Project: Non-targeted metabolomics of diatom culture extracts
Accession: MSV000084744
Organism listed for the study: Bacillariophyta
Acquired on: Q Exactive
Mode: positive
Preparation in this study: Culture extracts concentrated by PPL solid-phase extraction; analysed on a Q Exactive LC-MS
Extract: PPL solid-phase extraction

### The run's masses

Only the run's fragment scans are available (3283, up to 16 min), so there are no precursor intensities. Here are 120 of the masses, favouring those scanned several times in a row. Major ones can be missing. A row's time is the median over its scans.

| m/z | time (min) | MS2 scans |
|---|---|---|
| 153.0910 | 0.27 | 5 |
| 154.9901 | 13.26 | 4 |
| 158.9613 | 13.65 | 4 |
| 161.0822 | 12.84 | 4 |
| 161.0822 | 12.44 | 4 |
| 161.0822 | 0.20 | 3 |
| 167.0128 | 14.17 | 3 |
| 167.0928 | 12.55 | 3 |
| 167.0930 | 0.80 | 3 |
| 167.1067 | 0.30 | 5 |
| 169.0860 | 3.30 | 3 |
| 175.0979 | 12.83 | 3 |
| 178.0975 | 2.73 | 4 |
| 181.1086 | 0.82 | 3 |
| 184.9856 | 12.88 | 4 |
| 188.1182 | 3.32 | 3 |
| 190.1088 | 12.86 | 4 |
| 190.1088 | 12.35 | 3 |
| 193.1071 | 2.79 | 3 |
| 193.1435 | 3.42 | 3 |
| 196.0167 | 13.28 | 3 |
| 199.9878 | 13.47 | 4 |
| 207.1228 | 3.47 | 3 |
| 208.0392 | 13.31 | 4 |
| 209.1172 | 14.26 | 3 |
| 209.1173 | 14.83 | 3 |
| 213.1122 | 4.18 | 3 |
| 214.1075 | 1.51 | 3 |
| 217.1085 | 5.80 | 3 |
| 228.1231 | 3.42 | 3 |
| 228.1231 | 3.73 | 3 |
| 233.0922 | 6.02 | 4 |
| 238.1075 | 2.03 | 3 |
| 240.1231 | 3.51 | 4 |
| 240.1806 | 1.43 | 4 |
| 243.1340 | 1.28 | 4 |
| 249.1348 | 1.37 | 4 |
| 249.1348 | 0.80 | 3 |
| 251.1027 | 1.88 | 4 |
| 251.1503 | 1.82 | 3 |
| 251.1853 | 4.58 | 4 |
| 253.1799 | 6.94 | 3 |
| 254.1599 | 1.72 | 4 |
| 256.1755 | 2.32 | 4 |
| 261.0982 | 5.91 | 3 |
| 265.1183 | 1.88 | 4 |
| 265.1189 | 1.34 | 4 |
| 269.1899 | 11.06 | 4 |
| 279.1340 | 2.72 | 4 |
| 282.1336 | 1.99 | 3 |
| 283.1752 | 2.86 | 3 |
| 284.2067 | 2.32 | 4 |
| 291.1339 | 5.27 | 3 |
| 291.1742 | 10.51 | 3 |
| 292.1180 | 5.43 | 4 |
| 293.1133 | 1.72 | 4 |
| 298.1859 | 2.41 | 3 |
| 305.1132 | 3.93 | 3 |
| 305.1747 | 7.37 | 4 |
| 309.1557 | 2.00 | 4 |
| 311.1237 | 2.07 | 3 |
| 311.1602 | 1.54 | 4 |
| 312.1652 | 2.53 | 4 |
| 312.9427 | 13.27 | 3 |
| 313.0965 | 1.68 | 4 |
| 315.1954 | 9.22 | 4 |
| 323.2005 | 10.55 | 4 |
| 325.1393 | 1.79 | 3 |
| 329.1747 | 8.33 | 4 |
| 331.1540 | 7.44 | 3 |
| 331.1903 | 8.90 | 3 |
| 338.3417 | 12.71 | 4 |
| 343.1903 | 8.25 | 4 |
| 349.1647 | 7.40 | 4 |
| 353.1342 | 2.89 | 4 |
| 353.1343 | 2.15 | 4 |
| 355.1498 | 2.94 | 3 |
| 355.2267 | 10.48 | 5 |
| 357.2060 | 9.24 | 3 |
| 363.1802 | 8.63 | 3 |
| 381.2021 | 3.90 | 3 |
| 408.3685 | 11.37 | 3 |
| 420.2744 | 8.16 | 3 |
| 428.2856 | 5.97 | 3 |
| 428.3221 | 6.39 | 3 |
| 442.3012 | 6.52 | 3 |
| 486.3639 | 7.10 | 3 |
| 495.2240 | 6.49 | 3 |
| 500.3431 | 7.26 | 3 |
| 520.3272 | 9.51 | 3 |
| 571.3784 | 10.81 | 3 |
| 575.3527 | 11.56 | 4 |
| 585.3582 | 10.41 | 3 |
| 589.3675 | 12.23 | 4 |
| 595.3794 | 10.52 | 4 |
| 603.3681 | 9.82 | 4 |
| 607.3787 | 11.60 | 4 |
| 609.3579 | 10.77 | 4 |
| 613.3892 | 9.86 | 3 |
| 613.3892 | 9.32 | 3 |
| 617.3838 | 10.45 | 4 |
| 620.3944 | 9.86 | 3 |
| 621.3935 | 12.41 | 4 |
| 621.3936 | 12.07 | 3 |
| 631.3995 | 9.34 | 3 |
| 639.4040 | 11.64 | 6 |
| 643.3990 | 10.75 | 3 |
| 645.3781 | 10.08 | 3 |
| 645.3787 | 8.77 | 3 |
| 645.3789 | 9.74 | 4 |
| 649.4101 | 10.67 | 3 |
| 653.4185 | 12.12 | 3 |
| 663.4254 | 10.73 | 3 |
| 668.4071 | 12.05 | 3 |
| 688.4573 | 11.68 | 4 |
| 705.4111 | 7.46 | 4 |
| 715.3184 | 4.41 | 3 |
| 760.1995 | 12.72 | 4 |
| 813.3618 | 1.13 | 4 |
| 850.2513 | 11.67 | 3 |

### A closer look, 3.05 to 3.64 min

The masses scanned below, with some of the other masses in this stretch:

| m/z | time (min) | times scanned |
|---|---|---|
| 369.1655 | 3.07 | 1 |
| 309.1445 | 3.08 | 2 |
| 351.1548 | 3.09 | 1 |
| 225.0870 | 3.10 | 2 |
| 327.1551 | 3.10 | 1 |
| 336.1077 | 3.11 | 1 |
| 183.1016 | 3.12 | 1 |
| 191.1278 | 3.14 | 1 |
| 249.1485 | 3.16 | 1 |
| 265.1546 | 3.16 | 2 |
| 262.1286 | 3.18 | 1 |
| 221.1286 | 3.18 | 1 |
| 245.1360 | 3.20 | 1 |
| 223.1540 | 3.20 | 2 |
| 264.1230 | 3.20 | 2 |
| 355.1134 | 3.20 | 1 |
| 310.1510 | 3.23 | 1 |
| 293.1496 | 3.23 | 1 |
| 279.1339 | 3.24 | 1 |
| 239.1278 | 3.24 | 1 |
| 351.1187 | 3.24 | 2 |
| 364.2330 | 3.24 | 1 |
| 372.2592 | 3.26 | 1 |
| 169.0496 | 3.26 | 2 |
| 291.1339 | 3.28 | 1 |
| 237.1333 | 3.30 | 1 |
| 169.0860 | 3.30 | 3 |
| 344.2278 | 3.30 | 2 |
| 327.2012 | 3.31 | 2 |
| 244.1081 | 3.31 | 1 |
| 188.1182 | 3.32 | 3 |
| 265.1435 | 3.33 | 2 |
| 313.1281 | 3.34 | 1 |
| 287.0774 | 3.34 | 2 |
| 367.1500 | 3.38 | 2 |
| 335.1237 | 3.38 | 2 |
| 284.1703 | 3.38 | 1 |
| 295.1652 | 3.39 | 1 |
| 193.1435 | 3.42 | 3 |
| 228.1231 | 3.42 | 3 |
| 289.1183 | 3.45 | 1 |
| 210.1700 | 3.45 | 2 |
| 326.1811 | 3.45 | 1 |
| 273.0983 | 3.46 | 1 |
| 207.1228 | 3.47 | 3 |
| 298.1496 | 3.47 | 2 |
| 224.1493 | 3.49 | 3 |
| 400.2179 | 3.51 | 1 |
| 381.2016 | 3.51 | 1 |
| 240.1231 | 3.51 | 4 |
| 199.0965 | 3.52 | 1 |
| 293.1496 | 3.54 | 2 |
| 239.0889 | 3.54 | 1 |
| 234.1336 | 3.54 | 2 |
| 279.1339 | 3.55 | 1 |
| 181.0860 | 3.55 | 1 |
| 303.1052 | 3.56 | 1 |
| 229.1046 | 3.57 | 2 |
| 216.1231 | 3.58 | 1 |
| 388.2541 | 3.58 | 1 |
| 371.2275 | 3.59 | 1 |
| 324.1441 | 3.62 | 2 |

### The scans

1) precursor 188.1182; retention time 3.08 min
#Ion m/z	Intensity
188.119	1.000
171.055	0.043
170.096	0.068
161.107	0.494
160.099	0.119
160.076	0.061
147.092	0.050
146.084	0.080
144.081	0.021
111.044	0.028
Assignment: The ion is C11H14N3+. Confidence 1.00.
Peak formulas, by exact mass: 144.081 C10H10N+ (loss of CH4N2) | 146.084 C9H10N2+• | 147.092 C9H11N2+ (loss of C2H3N) | 160.099 C10H12N2+• | 161.107 C10H13N2+ (loss of HCN) | 188.119 C11H14N3+ (precursor)

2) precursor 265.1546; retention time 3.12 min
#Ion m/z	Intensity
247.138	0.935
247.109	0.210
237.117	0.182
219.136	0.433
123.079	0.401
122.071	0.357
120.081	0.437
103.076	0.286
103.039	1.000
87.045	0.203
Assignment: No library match. No confident formula. By mass alone: 120.081 C8H10N+, 103.076 C5H11O2+, 103.039 C4H7O3+, 87.045 C4H7O2+. Often a marker: 120.081 (phenylalanine immonium); isomers are possible.

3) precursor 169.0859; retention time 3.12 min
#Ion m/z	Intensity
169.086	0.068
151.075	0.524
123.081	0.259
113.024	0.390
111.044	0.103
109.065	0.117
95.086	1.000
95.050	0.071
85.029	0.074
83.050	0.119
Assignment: Likely formula C9H12O3 ([M+H]+, ion C9H13O3+). Confidence 0.72.
Peak formulas, by exact mass: 83.050 C5H7O+ (loss of C4H6O2) | 85.029 C4H5O2+ (loss of C5H8O) | 95.050 C6H7O+ (loss of C3H6O2) | 95.086 C7H11+ (loss of C2H2O3) | 109.065 C7H9O+ (loss of C2H4O2) | 111.044 C6H7O2+ (loss of C3H6O) | 113.024 C5H5O3+ (loss of C4H8) | 151.075 C9H11O2+ (loss of H2O) | 169.086 C9H13O3+ (precursor)

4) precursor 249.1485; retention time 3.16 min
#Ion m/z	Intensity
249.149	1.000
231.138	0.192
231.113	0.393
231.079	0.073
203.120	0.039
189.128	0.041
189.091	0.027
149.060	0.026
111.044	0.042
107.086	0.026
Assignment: The ion is C15H21O3+.

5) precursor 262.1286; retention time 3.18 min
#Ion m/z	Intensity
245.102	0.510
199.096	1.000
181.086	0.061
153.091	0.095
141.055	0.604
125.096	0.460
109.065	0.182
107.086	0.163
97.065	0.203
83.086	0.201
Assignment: Likely formula C11H16O6 ([M+NH4]+, ion C11H20NO6+). Confidence 0.99.
Peak formulas, by exact mass: 83.086 C6H11+ (loss of C5H9NO6) | 97.065 C6H9O+ (loss of C5H11NO5) | 107.086 C8H11+ (loss of C3H9NO6) | 109.065 C7H9O+ (loss of C4H11NO5) | 125.096 C8H13O+ (loss of C3H7NO5) | 141.055 C7H9O3+ (loss of C4H11NO3) | 153.091 C9H13O2+ (loss of C2H7NO4) | 181.086 C10H13O3+ | 199.096 C10H15O4+ (loss of CH5NO2) | 245.102 C11H17O6+ (loss of NH3)

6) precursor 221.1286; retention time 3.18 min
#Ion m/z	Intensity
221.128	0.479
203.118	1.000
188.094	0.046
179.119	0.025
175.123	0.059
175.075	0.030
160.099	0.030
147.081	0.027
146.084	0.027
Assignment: Likely formula C12H16N2O2 ([M+H]+, ion C12H17N2O2+). Confidence 0.81.
Peak formulas, by exact mass: 175.123 C11H15N2+ (loss of CH2O2) | 203.118 C12H15N2O+ (loss of H2O) | 221.128 C12H17N2O2+ (precursor)

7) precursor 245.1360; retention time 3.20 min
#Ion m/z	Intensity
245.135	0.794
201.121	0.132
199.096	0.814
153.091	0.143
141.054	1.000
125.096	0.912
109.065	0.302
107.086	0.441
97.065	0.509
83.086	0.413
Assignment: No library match. No confident formula. By mass alone: 107.086 C8H11+, 83.086 C6H11+.

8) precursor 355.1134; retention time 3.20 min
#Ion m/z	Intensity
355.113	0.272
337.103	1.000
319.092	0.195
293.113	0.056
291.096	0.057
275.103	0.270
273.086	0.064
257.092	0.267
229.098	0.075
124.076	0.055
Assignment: Likely formula C15H18N2O8 ([M+H]+, ion C15H19N2O8+). Confidence 0.85.
Peak formulas, by exact mass: 124.076 C7H10NO+ | 229.098 C13H13N2O2+ (loss of C2H6O6) | 257.092 C14H13N2O3+ | 273.086 C14H13N2O4+ | 275.103 C14H15N2O4+ (loss of CH4O4) | 293.113 C14H17N2O5+ (loss of CH2O3) | 319.092 C15H15N2O6+ (loss of 2 H2O) | 337.103 C15H17N2O7+ (loss of H2O) | 355.113 C15H19N2O8+ (precursor)
Ranked candidates for C15H18N2O8 [M+H]+: O=C(O)CCCC(NC=CC1=CC(C(=O)O)=NC(C(=O)O)C1)C(=O)O (in silico) (0.08) | Nc1c(CC(=O)O)c(N)c(CC(=O)O)c(CC(=O)O)c1CCC(=O)O (0.04) | Nc1c(CCC(=O)O)c(CC(=O)O)c(N)c(CC(=O)O)c1CC(=O)O (0.03) | something else (0.85)

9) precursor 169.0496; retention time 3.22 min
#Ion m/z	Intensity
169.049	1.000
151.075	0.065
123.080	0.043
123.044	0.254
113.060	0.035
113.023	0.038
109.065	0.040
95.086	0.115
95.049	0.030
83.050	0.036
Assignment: Likely formula C8H8O4 ([M+H]+, ion C8H9O4+). Confidence 0.94.
Peak formulas, by exact mass: 83.050 C5H7O+ (loss of C3H2O3) | 95.049 C6H7O+ (loss of C2H2O3) | 113.023 C5H5O3+ (loss of C3H4O) | 113.060 C6H9O2+ (loss of C2O2) | 123.044 C7H7O2+ (loss of CH2O2) | 169.049 C8H9O4+ (precursor)

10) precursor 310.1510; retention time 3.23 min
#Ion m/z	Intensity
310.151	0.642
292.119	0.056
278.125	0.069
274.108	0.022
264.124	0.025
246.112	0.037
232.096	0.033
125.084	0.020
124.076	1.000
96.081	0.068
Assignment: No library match. No confident formula. By mass alone: 124.076 C7H10NO+, 96.081 C6H10N+.

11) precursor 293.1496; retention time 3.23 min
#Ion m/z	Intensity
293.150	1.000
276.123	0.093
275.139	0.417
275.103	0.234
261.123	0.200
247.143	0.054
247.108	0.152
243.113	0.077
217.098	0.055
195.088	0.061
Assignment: The ion is C15H21N2O4+. Confidence 1.00.
Peak formulas, by exact mass: 217.098 C12H13N2O2+ (loss of C3H8O2) | 243.113 C14H15N2O2+ | 247.108 C13H15N2O3+ (loss of C2H6O) | 261.123 C14H17N2O3+ (loss of CH4O) | 275.139 C15H19N2O3+ (loss of H2O) | 276.123 C15H18NO4+ (loss of NH3) | 293.150 C15H21N2O4+ (precursor)

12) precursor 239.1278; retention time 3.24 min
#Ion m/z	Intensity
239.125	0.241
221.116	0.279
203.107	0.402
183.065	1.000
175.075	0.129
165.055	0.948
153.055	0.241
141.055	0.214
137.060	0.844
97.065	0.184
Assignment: Likely formula C13H18O4 ([M+H]+, ion C13H19O4+). Confidence 0.98.
Peak formulas, by exact mass: 97.065 C6H9O+ (loss of C7H10O3) | 137.060 C8H9O2+ (loss of C5H10O2) | 141.055 C7H9O3+ (loss of C6H10O) | 153.055 C8H9O3+ (loss of C5H10O) | 165.055 C9H9O3+ (loss of C4H10O) | 175.075 C11H11O2+ | 183.065 C9H11O4+ (loss of C4H8) | 203.107 C13H15O2+ (loss of 2 H2O)

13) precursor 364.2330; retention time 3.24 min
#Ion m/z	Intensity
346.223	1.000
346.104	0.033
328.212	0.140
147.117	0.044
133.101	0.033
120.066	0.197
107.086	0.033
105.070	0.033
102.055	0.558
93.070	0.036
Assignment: Tentative composition C17H34NO7+. Confidence 0.76.
Peak formulas, by exact mass: 102.055 C4H8NO2+ | 120.066 C4H10NO3+ | 147.117 C11H15+ | 328.212 C17H30NO5+ (loss of 2 H2O) | 346.223 C17H32NO6+ (loss of H2O)

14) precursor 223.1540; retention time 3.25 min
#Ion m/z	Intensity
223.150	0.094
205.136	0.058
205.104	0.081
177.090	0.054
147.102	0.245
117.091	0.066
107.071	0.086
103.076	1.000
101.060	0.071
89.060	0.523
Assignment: Likely formula C10H22O5 ([M+H]+, ion C10H23O5+). Confidence 0.96. Class: Organooxygen compounds.
Peak formulas, by exact mass: 89.060 C4H9O2+ (loss of C6H14O3) | 101.060 C5H9O2+ | 103.076 C5H11O2+ (loss of C5H12O3) | 107.071 C4H11O3+ (loss of C6H12O2) | 117.091 C6H13O2+ (loss of C4H10O3) | 147.102 C7H15O3+ (loss of C3H8O2)
Ranked candidates for C10H22O5 [M+H]+: CC(O)COC(C)COCCOCCO (in silico) (0.16) | 2-[2-[2-(2-hydroxyethoxy)ethoxy]propoxy]propan-1-ol, CC(CO)OCC(C)OCCOCCO (0.08) | CC(CO)OC(C)COCCOCCO (in silico) (0.03) | something else (0.73)

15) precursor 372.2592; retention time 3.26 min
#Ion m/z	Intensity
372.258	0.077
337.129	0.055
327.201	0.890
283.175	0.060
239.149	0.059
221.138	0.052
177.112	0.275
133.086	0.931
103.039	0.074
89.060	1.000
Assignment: Likely formula C16H34O8 ([M+NH4]+, ion C16H38NO8+). Confidence 0.96.
Peak formulas, by exact mass: 89.060 C4H9O2+ | 103.039 C4H7O3+ | 177.112 C8H17O4+ | 239.149 C10H23O6+ (loss of C6H15NO2) | 283.175 C12H27O7+ (loss of C4H11NO) | 327.201 C14H31O8+ (loss of C2H7N) | 372.258 C16H38NO8+ (precursor)
Ranked candidates for C16H34O8 [M+NH4]+: CCOCCOCCOCCOCCOCCOCCOCCO (0.20) | something else (0.80)

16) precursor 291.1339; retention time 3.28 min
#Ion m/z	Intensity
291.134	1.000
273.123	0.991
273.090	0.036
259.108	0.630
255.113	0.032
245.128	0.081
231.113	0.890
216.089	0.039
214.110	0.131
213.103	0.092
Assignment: The ion is C15H19N2O4+. Confidence 1.00.
Peak formulas, by exact mass: 213.103 C13H13N2O+ (loss of C2H6O3) | 214.110 C13H14N2O+• | 231.113 C13H15N2O2+ (loss of C2H4O2) | 245.128 C14H17N2O2+ (loss of CH2O2) | 259.108 C14H15N2O3+ (loss of CH4O) | 273.123 C15H17N2O3+ (loss of H2O) | 291.134 C15H19N2O4+ (precursor)

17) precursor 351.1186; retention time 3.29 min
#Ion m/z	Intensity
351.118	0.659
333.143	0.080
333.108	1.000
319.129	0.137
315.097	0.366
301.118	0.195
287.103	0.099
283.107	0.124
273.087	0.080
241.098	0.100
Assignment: The ion is C16H19N2O7+. Confidence 0.90.
Peak formulas, by exact mass: 241.098 C14H13N2O2+ (loss of C2H6O5) | 273.087 C14H13N2O4+ (loss of C2H6O3) | 287.103 C15H15N2O4+ (loss of CH2O2 + H2O) | 315.097 C16H15N2O5+ (loss of 2 H2O) | 333.108 C16H17N2O6+ (loss of H2O) | 351.118 C16H19N2O7+ (precursor)

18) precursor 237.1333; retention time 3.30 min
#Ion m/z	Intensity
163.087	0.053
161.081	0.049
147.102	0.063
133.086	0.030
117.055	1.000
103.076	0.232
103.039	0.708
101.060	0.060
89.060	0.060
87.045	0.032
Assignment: Likely formula C10H20O6 ([M+H]+, ion C10H21O6+). Confidence 0.92.
Peak formulas, by exact mass: 89.060 C4H9O2+ (loss of C6H12O4) | 101.060 C5H9O2+ (loss of C5H12O4) | 103.039 C4H7O3+ (loss of C6H14O3) | 103.076 C5H11O2+ (loss of C5H10O4) | 117.055 C5H9O3+ (loss of C5H12O3) | 147.102 C7H15O3+ (loss of C3H6O3) | 161.081 C7H13O4+ (loss of C3H8O2)

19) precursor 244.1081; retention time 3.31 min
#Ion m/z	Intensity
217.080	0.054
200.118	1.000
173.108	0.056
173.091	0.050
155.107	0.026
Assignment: Likely formula C13H13N3O2 ([M+H]+, ion C13H14N3O2+). Confidence 0.82.
Peak formulas, by exact mass: 173.108 C11H13N2+ (loss of C2HNO2) | 200.118 C12H14N3+ (loss of CO2)

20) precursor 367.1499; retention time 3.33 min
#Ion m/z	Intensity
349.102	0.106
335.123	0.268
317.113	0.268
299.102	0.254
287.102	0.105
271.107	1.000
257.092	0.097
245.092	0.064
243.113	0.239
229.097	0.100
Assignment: Likely formula C17H22N2O7 ([M+H]+, ion C17H23N2O7+). Confidence 0.99.
Peak formulas, by exact mass: 229.097 C13H13N2O2+ (loss of C4H10O5) | 243.113 C14H15N2O2+ (loss of C3H8O5) | 245.092 C13H13N2O3+ (loss of C4H10O4) | 257.092 C14H13N2O3+ | 271.107 C15H15N2O3+ | 287.102 C15H15N2O4+ | 299.102 C16H15N2O4+ | 317.113 C16H17N2O5+ | 335.123 C16H19N2O6+ (loss of CH4O)

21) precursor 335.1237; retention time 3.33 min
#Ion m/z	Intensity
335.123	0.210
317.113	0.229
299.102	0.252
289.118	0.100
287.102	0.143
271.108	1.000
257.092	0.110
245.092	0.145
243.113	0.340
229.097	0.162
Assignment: The ion is C16H19N2O6+. Confidence 0.99.
Peak formulas, by exact mass: 229.097 C13H13N2O2+ (loss of C3H6O4) | 243.113 C14H15N2O2+ (loss of C2H4O4) | 245.092 C13H13N2O3+ (loss of C3H6O3) | 257.092 C14H13N2O3+ (loss of C2H6O3) | 271.108 C15H15N2O3+ (loss of CH2O2 + H2O) | 287.102 C15H15N2O4+ (loss of CH4O2) | 289.118 C15H17N2O4+ (loss of CH2O2) | 299.102 C16H15N2O4+ (loss of 2 H2O) | 317.113 C16H17N2O5+ (loss of H2O) | 335.123 C16H19N2O6+ (precursor)

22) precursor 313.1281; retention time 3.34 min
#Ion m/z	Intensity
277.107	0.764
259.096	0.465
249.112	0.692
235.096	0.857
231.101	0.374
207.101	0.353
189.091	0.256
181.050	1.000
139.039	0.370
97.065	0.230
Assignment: Likely formula C15H20O7 ([M+H]+, ion C15H21O7+). Confidence 0.95.
Peak formulas, by exact mass: 97.065 C6H9O+ | 139.039 C7H7O3+ (loss of C8H14O4) | 181.050 C9H9O4+ (loss of C6H12O3) | 189.091 C12H13O2+ (loss of C3H8O5) | 207.101 C12H15O3+ (loss of C3H6O4) | 231.101 C14H15O3+ | 235.096 C13H15O4+ (loss of C2H6O3) | 249.112 C14H17O4+ (loss of CH2O2 + H2O) | 259.096 C15H15O4+ (loss of 3 H2O) | 277.107 C15H17O5+ (loss of 2 H2O)

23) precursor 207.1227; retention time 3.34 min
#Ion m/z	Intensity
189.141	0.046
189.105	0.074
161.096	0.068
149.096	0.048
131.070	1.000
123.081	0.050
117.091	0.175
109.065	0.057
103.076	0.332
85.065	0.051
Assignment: Tentative composition C9H19O5+. Confidence 0.79.
Peak formulas, by exact mass: 85.065 C5H9O+ (loss of C4H10O4) | 103.076 C5H11O2+ (loss of C4H8O3) | 109.065 C7H9O+ | 117.091 C6H13O2+ (loss of C3H6O3) | 131.070 C6H11O3+ (loss of C3H8O2)
Ranked candidates for C9H18O5 [M+H]+: 2-(2-hydroxypropoxy)propyl 2-hydroxypropanoate, CC(O)COC(C)COC(=O)C(C)O (0.13) | CC(O)COCC(C)OC(=O)C(C)O (in silico) (0.05) | something else (0.82)

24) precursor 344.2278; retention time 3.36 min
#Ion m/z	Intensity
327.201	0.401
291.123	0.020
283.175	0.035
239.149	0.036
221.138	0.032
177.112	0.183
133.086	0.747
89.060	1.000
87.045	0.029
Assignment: C14H30O8, seen as [M+NH4]+; assigned to heptaethylene glycol, OCCOCCOCCOCCOCCOCCOCCO. Confidence 0.96. Class: Organooxygen compounds.
Peak formulas, by exact mass: 89.060 C4H9O2+ (piece *CCOCCO) | 177.112 C8H17O4+ (piece *CCOCCOCCOCCO) | 327.201 C14H31O8+ (loss of NH3)
Ranked candidates for C14H30O8 [M+NH4]+: heptaethylene glycol, OCCOCCOCCOCCOCCOCCOCCO (0.96) | something else (0.04)

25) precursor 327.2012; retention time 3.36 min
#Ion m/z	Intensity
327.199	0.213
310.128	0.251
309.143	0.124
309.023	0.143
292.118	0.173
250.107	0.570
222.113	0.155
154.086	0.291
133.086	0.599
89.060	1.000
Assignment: Appears at about the same time as scan 24, and together they fit one molecule, C14H30O8, as [M+NH4]+ there and [M+H]+ here. [M+H]+ of C14H30O8; best candidate, uncertain: heptaethylene glycol, OCCOCCOCCOCCOCCOCCOCCO. Confidence 0.62.
Peak formulas, by exact mass: 89.060 C4H9O2+ | 327.199 C14H31O8+ (precursor)
Ranked candidates for C14H30O8 [M+H]+: heptaethylene glycol, OCCOCCOCCOCCOCCOCCOCCO (0.62) | something else (0.38)

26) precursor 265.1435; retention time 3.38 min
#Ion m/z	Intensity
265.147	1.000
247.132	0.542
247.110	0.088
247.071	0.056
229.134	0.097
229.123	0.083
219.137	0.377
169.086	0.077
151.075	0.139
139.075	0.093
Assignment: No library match. No confident formula. Losses from the precursor: H2O to 247.132, 2 H2O to 229.123, CH2O2 to 219.137. By mass alone: 169.086 C9H13O3+, 151.075 C9H11O2+, 139.075 C8H11O2+.

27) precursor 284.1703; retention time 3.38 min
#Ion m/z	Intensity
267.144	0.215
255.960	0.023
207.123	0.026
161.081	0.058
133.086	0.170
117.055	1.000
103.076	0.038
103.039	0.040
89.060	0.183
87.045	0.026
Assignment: [M+NH4]+ of C11H22O7; best candidate, uncertain: COC(=O)COCCOCCOCCOCCO. Confidence 0.69.
Peak formulas, by exact mass: 89.060 C4H9O2+ (loss of C7H17NO5) | 103.039 C4H7O3+ | 117.055 C5H9O3+ | 267.144 C11H23O7+ (loss of NH3)
Ranked candidates for C11H22O7 [M+NH4]+: COC(=O)COCCOCCOCCOCCO (0.69) | something else (0.31)

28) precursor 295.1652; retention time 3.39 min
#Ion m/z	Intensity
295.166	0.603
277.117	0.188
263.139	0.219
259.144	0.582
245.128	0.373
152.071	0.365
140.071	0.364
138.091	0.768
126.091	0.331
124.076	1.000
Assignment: Tentative composition C15H23N2O4+. Confidence 0.72.
Peak formulas, by exact mass: 124.076 C7H10NO+ (loss of C8H13NO3) | 126.091 C7H12NO+ (loss of C8H11NO3) | 138.091 C8H12NO+ (loss of C7H11NO3) | 140.071 C7H10NO2+ (loss of C8H13NO2) | 152.071 C8H10NO2+ (loss of C7H13NO2) | 245.128 C14H17N2O2+ | 259.144 C15H19N2O2+ (loss of 2 H2O) | 263.139 C14H19N2O3+ (loss of CH4O) | 295.166 C15H23N2O4+ (precursor)

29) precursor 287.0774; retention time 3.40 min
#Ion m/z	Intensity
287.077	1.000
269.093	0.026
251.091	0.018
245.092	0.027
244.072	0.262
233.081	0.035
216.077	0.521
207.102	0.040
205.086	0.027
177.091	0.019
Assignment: Likely formula C13H10N4O4 ([M+H]+, ion C13H11N4O4+). Confidence 0.95. Class: Pteridines and derivatives.
Peak formulas, by exact mass: 216.077 C11H10N3O2+ (loss of C2HNO2) | 244.072 C12H10N3O3+ (loss of HNCO) | 287.077 C13H11N4O4+ (precursor)

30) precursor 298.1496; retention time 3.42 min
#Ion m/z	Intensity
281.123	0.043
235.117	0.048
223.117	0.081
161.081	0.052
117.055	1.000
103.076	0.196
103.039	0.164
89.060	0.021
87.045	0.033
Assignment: [M+NH4]+ of C11H20O8; best candidate, uncertain: COC(=O)COCCOCCOCCOCC(=O)O. Confidence 0.57.
Peak formulas, by exact mass: 103.039 C4H7O3+ (loss of C7H17NO5) | 103.076 C5H11O2+ (loss of C6H13NO6) | 117.055 C5H9O3+ (loss of C6H15NO5) | 161.081 C7H13O4+ (loss of C4H11NO4) | 223.117 C9H19O6+ (loss of C2H5NO2) | 235.117 C10H19O6+ (loss of CH5NO2) | 281.123 C11H21O8+ (loss of NH3)
Ranked candidates for C11H20O8 [M+NH4]+: COC(=O)COCCOCCOCCOCC(=O)O (0.57) | something else (0.43)

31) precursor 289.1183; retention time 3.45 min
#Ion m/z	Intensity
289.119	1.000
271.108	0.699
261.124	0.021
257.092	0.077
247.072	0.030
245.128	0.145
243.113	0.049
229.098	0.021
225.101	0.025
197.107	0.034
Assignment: Likely formula C15H16N2O4 ([M+H]+, ion C15H17N2O4+). Confidence 0.96.
Peak formulas, by exact mass: 197.107 C13H13N2+ (loss of C2H4O4) | 243.113 C14H15N2O2+ (loss of CH2O2) | 245.128 C14H17N2O2+ (loss of CO2) | 247.072 C12H11N2O4+ (loss of C3H6) | 257.092 C14H13N2O3+ (loss of CH4O) | 271.108 C15H15N2O3+ (loss of H2O) | 289.119 C15H17N2O4+ (precursor)

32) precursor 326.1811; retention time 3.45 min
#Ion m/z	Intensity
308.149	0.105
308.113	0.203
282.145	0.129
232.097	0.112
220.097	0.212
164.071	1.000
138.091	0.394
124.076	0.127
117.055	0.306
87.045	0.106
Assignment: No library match. Formula candidates: C13H28NO8+, score 0.42. By mass alone: 124.076 C7H10NO+, 117.055 C5H9O3+.

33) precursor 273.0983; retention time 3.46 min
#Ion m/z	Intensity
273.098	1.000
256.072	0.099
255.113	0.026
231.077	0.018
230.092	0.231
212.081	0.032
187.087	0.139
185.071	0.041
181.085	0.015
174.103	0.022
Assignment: Tentative composition C13H13N4O3+. Confidence 0.83.
Peak formulas, by exact mass: 174.103 C10H12N3+ (loss of C3HNO3) | 185.071 C11H9N2O+ (loss of C2H4N2O2) | 187.087 C11H11N2O+ (loss of C2H2N2O2) | 212.081 C12H10N3O+ (loss of CH3NO2) | 230.092 C12H12N3O2+ (loss of HNCO) | 231.077 C12H11N2O3+ (loss of CH2N2) | 256.072 C13H10N3O3+ (loss of NH3) | 273.098 C13H13N4O3+ (precursor)

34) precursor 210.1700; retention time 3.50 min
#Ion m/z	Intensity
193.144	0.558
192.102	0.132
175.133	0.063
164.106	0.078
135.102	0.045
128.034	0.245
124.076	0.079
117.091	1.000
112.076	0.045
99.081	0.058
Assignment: Likely formula C9H20O4 ([M+NH4]+, ion C9H24NO4+). Confidence 0.94. Class: Organooxygen compounds.
Peak formulas, by exact mass: 99.081 C6H11O+ | 117.091 C6H13O2+ | 135.102 C6H15O3+ (loss of C3H9NO) | 175.133 C9H19O3+ (loss of H2O + NH3) | 193.144 C9H21O4+ (loss of NH3)
Ranked candidates for C9H20O4 [M+NH4]+: 1-[2-(2-hydroxypropoxy)propoxy]propan-2-ol, CC(O)COCC(C)OCC(C)O (0.12) | 3-[3-(3-hydroxypropoxy)propoxy]propan-1-ol, OCCCOCCCOCCCO (0.08) | something else (0.80)

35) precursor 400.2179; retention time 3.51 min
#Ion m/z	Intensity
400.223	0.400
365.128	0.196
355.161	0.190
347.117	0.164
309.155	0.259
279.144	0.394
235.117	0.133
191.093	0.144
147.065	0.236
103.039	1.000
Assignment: Likely formula C16H30O10 ([M+NH4]+, ion C16H34NO10+). Confidence 0.82.
Peak formulas, by exact mass: 103.039 C4H7O3+ | 147.065 C6H11O4+ | 235.117 C10H19O6+ (loss of C6H15NO4) | 279.144 C12H23O7+ (loss of C4H11NO3) | 309.155 C13H25O8+ (loss of C3H9NO2) | 355.161 C14H27O10+ (loss of C2H7N) | 400.223 C16H34NO10+ (precursor)
Ranked candidates for C16H30O10 [M+NH4]+: CCOC(=O)COCCOCCOCCOCCOCCOCC(=O)O (in silico) (0.14) | COC(=O)CCOCCOCCOCCOCCOCCOCC(=O)O (0.05) | something else (0.81)

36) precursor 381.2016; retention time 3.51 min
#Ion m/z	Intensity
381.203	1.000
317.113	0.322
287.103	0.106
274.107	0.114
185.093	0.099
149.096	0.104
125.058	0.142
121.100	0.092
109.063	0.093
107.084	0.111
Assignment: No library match. No confident formula.

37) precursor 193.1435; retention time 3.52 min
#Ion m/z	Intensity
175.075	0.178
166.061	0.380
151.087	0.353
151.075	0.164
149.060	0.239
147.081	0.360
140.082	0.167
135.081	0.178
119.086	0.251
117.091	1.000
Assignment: Elutes with scan 34, and together they fit one molecule, C9H20O4, as [M+NH4]+ there and [M+H]+ here. The ion is then C9H21O4+.

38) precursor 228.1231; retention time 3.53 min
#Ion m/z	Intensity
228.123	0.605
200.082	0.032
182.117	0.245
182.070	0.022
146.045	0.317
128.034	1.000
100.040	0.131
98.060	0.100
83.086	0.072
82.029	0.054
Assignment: The ion is C11H18NO4+. Confidence 1.00.
Peak formulas, by exact mass: 82.029 C4H4NO+ (loss of C7H14O3) | 83.086 C6H11+ (loss of C5H7NO4) | 98.060 C5H8NO+ (loss of C6H10O3) | 100.040 C4H6NO2+ (loss of C7H12O2) | 128.034 C5H6NO3+ (loss of C6H12O) | 146.045 C5H8NO4+ (loss of C6H10) | 182.117 C10H16NO2+ (loss of CH2O2) | 228.123 C11H18NO4+ (precursor)

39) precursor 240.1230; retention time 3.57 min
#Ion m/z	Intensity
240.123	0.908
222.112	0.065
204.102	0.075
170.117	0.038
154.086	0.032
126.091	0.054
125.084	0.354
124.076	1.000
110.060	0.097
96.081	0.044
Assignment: The ion is C12H18NO4+. Confidence 0.99.
Peak formulas, by exact mass: 96.081 C6H10N+ (loss of C6H8O4) | 110.060 C6H8NO+ (loss of C6H10O3) | 124.076 C7H10NO+ (loss of C5H8O3) | 126.091 C7H12NO+ (loss of C5H6O3) | 204.102 C12H14NO2+ (loss of 2 H2O) | 222.112 C12H16NO3+ (loss of H2O) | 240.123 C12H18NO4+ (precursor)

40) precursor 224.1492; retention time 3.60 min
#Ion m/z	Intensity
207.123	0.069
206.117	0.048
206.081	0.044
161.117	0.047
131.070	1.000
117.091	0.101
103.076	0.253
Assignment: The ion is C9H22NO5+. Confidence 1.00.
Peak formulas, by exact mass: 103.076 C5H11O2+ (loss of C4H11NO3) | 117.091 C6H13O2+ (loss of C3H9NO3) | 131.070 C6H11O3+ | 161.117 C8H17O3+ (loss of CH5NO2) | 207.123 C9H19O5+ (loss of NH3)

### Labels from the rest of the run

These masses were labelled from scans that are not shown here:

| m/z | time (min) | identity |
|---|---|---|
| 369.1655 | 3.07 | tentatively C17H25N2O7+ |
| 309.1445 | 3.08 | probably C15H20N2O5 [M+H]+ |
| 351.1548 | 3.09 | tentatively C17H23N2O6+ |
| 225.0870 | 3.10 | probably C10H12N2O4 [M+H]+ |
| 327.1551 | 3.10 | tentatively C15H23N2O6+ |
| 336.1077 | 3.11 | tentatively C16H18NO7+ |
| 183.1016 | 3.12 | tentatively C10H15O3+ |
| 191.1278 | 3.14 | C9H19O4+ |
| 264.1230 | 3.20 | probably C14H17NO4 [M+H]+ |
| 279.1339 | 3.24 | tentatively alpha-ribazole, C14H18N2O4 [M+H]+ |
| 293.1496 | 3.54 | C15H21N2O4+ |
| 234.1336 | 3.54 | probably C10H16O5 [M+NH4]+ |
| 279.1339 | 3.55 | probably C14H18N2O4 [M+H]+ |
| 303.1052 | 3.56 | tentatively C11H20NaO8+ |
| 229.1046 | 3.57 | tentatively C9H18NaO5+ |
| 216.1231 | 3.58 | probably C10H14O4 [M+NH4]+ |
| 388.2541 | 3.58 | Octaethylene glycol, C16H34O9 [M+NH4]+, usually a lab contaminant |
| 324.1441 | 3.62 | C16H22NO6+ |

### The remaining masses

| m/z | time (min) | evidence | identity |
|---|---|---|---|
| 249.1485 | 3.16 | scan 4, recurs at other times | probably C15H21O3+ (perhaps background, or a peak's tail) |
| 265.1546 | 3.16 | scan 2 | not assigned |
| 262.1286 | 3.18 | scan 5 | probably C11H16O6 [M+NH4]+ |
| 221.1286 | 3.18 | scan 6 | probably C12H16N2O2 [M+H]+ |
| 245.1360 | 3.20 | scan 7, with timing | probably [M+Na]+ of the molecule that gives 223.1540 (C10H22O5) |
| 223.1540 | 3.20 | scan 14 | probably C10H22O5 [M+H]+ |
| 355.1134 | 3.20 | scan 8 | probably C15H18N2O8 [M+H]+ |
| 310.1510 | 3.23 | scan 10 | not assigned |
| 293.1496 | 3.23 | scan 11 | C15H21N2O4+ |
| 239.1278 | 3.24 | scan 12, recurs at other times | probably C13H18O4 [M+H]+ (perhaps background, or a peak's tail) |
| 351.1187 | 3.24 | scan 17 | C16H19N2O7+ |
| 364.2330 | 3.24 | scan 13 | tentatively C17H34NO7+ |
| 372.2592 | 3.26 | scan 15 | probably C16H34O8 [M+NH4]+ |
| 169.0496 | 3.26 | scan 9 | probably C8H8O4 [M+H]+ |
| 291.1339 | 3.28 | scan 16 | C15H19N2O4+ |
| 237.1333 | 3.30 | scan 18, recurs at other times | probably C10H20O6 [M+H]+ (perhaps background, or a peak's tail) |
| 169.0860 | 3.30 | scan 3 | probably C9H12O3 [M+H]+ |
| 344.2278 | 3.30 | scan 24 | heptaethylene glycol, C14H30O8 [M+NH4]+, usually a lab contaminant |
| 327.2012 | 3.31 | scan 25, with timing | probably [M+H]+ of the molecule that gives 344.2278 (heptaethylene glycol), usually a lab contaminant |
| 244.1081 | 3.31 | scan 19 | probably C13H13N3O2 [M+H]+ |
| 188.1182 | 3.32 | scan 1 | C11H14N3+ |
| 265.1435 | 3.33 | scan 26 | not assigned |
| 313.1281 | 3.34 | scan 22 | probably C15H20O7 [M+H]+ |
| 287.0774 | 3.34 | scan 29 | probably C13H10N4O4 [M+H]+ |
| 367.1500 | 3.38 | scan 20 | probably C17H22N2O7 [M+H]+ |
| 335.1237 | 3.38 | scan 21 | C16H19N2O6+ |
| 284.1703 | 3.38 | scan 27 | tentatively COC(=O)COCCOCCOCCOCCO, C11H22O7 [M+NH4]+, usually a lab contaminant |
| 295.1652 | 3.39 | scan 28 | tentatively C15H23N2O4+ |
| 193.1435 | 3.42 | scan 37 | probably C9H20O4 [M+H]+ |
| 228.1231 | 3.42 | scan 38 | C11H18NO4+ |
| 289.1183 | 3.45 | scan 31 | probably C15H16N2O4 [M+H]+ |
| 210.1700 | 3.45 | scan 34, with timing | probably [M+NH4]+ of the molecule that gives 193.1435 (C9H20O4) |
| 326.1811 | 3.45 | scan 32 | not assigned |
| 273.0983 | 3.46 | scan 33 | tentatively C13H13N4O3+ |
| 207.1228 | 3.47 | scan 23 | tentatively C9H19O5+ |
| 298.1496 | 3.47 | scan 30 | tentatively COC(=O)COCCOCCOCCOCC(=O)O, C11H20O8 [M+NH4]+, usually a lab contaminant |
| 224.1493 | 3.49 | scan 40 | C9H22NO5+ |
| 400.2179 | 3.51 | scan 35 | probably C16H30O10 [M+NH4]+ |
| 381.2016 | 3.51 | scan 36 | not assigned |
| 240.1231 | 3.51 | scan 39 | C12H18NO4+ |
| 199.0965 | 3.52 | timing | probably [M+H-H2O]+ of the molecule that gives 234.1336 (C10H16O5) |
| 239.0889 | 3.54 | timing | probably [M+Na]+ of the molecule that gives 234.1336 (C10H16O5) |
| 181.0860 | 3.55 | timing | probably [M+H-2H2O]+ of the molecule that gives 234.1336 (C10H16O5) |
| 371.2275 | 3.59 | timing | probably [M+H]+ of the molecule that gives 388.2541 (Octaethylene glycol), usually a lab contaminant |

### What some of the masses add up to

- At 3.20 min, 2 masses probably come from one molecule, C10H22O5: 223.1540 [M+H]+ and 245.1360 [M+Na]+.
- At 3.30 min, 2 masses probably come from one molecule, heptaethylene glycol (C14H30O8), usually a lab contaminant: 344.2278 [M+NH4]+ and 327.2012 [M+H]+.
- At 3.42 min, 2 masses probably come from one molecule, C9H20O4: 193.1435 [M+H]+ and 210.1700 [M+NH4]+.
- At 3.54 min, 4 masses probably come from one molecule, C10H16O5: 234.1336 [M+NH4]+, 239.0889 [M+Na]+, 199.0965 [M+H-H2O]+ and 181.0860 [M+H-2H2O]+.
- At 3.58 min, 2 masses probably come from one molecule, Octaethylene glycol (C16H34O9), usually a lab contaminant: 388.2541 [M+NH4]+ and 371.2275 [M+H]+.